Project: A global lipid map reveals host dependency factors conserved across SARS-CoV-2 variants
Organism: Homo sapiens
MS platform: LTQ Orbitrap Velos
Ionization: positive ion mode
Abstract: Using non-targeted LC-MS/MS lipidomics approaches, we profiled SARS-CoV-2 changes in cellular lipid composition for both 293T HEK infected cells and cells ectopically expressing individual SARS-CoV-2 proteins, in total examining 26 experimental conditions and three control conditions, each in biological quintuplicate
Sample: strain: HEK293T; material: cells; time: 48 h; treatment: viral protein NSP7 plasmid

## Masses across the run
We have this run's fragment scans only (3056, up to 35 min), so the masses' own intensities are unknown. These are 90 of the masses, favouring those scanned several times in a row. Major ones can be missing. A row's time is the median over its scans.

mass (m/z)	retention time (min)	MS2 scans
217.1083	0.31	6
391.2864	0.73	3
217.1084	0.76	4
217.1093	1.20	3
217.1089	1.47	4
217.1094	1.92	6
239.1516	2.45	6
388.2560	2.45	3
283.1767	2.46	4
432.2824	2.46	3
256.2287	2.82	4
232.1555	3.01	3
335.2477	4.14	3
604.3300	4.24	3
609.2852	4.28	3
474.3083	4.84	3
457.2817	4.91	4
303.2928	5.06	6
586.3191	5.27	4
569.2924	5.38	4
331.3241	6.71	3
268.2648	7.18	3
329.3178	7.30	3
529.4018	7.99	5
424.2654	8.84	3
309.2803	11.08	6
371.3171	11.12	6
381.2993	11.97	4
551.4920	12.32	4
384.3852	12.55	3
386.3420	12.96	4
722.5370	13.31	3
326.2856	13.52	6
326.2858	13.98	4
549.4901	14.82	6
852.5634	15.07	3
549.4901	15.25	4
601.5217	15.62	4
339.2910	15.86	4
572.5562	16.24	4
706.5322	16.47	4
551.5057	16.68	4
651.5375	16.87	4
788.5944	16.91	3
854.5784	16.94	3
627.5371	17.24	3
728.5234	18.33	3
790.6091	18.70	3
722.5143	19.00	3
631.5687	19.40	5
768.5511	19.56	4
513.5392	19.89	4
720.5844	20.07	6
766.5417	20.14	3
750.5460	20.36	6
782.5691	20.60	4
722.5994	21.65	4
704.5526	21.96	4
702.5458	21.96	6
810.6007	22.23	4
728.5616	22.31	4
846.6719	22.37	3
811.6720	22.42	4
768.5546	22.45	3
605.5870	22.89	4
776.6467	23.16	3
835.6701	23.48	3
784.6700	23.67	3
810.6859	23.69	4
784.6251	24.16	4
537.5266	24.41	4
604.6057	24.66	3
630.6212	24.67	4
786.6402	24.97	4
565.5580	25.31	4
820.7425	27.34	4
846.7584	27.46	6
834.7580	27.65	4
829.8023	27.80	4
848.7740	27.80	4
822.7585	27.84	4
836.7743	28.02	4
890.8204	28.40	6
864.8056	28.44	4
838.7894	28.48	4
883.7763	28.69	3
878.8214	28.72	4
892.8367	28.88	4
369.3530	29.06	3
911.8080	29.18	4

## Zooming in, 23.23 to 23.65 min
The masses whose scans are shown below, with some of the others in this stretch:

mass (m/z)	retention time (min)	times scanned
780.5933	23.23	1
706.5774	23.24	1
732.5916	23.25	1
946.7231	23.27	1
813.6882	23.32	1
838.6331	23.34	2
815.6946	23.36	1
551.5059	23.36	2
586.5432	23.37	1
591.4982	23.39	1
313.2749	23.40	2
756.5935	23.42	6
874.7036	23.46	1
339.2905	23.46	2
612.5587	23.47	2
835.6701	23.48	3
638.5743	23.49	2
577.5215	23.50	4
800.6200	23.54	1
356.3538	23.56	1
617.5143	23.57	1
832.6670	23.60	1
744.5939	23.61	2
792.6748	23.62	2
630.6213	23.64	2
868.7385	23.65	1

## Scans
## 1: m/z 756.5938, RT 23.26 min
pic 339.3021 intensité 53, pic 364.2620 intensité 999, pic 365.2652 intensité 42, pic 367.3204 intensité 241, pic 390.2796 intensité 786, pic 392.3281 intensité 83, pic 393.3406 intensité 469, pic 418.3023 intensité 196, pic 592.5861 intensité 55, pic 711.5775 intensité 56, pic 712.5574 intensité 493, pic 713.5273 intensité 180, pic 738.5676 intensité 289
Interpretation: Lipid PE O-38:3 (C43H82NO7P, [M+H]+); chains and positions are not fixed. This scan alone may not settle the call.
Fragment ions:
  592.5861: C42H74N+
  393.3406: C28H43N+•
  390.2796: C20H41NO4P+
  364.2620: C18H39NO4P+

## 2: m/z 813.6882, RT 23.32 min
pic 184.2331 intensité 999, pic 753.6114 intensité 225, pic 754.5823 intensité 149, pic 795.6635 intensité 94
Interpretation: Composition C47H94N2O6P+; not identified further. This scan alone may not settle the call. Some main peaks are unassigned, so the spectrum may be mixed.

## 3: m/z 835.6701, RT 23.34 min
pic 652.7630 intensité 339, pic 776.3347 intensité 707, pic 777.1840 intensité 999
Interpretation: Ion formula probably C47H93N2NaO6P+. This scan alone may not settle the call. Some main peaks are unassigned, so the spectrum may be mixed.

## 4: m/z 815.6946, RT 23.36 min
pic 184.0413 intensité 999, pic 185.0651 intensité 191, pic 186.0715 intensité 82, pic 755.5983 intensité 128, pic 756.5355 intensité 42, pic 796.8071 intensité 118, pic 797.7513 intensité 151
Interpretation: Tentatively the lipid SM 42:2;O2 (C47H93N2O6P, [M+H]+). The selected precursor is its M+2 isotope peak.

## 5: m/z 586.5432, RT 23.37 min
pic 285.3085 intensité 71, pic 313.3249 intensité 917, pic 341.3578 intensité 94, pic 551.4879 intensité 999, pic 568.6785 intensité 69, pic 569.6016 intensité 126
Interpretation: Ion formula probably C35H72NO5+. Some main peaks are unassigned, so the spectrum may be mixed.

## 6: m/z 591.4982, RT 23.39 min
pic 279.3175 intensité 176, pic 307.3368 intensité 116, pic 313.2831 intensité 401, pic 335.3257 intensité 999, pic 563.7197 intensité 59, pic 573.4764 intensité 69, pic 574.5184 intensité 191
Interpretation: Ion formula probably C35H68NaO5+. Another ion of the same compound would help confirm this.

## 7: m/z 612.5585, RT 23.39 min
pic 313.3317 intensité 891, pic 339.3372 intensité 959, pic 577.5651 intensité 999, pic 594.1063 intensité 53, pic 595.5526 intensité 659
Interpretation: Composition C37H74NO5+; not identified further. This scan alone may not settle the call.

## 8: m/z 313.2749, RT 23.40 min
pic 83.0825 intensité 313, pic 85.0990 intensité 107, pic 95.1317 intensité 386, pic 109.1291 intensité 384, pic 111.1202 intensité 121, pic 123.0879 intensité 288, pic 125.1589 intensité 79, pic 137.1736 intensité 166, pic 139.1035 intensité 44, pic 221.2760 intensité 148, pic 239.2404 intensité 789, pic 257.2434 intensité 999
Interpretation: Composition C19H37O3+; not identified further. This scan alone may not settle the call. Some main peaks are unassigned, so the spectrum may be mixed.

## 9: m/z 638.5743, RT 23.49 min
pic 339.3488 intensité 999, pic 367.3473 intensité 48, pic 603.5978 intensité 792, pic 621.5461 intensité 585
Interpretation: Ion formula probably C39H76NO5+.

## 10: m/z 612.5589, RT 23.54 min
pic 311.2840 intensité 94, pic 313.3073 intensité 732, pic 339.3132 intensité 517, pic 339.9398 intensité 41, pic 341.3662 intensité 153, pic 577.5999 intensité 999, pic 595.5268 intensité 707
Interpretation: Composition C37H74NO5+; not identified further. This scan alone may not settle the call.

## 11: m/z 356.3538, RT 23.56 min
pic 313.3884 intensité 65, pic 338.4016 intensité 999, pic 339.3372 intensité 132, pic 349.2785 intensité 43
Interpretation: Composition C22H46NO2+; not identified further. Some main peaks are unassigned, so the spectrum may be mixed.

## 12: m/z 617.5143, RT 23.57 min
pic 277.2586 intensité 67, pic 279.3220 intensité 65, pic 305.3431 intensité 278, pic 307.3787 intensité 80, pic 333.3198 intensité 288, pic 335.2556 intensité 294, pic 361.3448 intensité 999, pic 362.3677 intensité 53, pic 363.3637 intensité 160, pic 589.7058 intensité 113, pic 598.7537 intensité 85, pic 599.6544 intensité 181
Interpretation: Ion formula probably C37H70NaO5+.
Fragment ions:
  363.3637: C25H47O+
  361.3448: C23H46NaO+

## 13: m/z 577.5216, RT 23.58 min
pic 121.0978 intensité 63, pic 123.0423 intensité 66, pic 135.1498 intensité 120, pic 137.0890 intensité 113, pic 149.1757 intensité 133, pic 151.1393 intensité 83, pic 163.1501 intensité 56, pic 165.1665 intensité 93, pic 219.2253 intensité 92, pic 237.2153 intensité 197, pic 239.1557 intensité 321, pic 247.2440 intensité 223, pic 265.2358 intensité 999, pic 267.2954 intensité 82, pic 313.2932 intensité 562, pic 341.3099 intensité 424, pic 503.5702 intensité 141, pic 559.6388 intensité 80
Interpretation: Ion formula probably C37H69O4+. Some main peaks are unassigned, so the spectrum may be mixed.

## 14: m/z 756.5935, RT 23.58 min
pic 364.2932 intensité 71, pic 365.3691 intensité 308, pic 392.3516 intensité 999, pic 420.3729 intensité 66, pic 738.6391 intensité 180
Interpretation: Ion formula probably C43H83NO7P+. This scan alone may not settle the call.

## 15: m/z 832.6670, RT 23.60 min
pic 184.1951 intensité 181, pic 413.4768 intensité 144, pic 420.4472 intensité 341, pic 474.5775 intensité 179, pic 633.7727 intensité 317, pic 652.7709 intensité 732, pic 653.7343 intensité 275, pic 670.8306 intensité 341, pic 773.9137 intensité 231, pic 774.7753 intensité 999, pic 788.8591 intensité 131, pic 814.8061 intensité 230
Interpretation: Ion formula probably C48H91NNaO8+. Another ion of the same compound would help confirm this.

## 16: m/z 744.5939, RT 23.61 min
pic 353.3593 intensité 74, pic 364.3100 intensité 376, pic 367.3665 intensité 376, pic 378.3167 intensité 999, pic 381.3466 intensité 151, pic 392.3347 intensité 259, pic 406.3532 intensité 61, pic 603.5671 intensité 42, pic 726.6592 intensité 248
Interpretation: Ion formula probably C42H83NO7P+. This scan alone may not settle the call.

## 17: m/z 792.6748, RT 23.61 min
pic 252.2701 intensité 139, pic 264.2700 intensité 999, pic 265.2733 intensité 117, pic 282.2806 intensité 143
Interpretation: Probably HexCer 42:2;O2, C48H91NO8, as [M+H-H2O]+.
Fragment ions:
  282.2806: C18H36NO+
  264.2700: C18H34N+
  252.2701: C17H34N+

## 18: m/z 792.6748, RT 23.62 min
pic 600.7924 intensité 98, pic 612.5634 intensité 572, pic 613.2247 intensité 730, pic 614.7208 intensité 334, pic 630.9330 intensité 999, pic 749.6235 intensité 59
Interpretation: Composition C48H90NO7+; not identified further. This scan alone may not settle the call. Some main peaks are unassigned, so the spectrum may be mixed.

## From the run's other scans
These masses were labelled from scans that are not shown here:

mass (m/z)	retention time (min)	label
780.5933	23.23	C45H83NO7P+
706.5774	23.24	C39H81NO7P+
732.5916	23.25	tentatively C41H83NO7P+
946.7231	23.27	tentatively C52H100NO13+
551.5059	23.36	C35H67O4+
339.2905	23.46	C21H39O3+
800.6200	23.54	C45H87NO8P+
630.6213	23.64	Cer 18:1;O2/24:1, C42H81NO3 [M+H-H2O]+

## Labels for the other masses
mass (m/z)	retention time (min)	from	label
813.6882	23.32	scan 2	probably C47H94N2O6P+ (the spectrum may be mixed)
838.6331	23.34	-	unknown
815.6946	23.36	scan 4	perhaps an isotope peak of C47H94N2O6P+
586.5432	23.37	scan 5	tentatively C35H72NO5+ (the spectrum may be mixed)
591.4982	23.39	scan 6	tentatively C35H68NaO5+
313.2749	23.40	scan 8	probably C19H37O3+ (the spectrum may be mixed)
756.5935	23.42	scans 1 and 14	likely PE O-38:3, C43H82NO7P [M+H]+
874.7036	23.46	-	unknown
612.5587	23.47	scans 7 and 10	probably C37H74NO5+
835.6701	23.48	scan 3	tentatively C47H93N2NaO6P+ (the spectrum may be mixed)
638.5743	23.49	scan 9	tentatively C39H76NO5+
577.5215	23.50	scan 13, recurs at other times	tentatively C37H69O4+ (the spectrum may be mixed) (perhaps background, or a peak's tail)
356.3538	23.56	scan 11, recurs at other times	probably C22H46NO2+ (the spectrum may be mixed) (perhaps background, or a peak's tail)
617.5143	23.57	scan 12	tentatively C37H70NaO5+
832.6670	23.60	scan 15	tentatively C48H91NNaO8+
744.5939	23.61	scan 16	tentatively C42H83NO7P+
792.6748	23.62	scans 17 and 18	likely HexCer 42:2;O2, C48H91NO8 [M+H-H2O]+
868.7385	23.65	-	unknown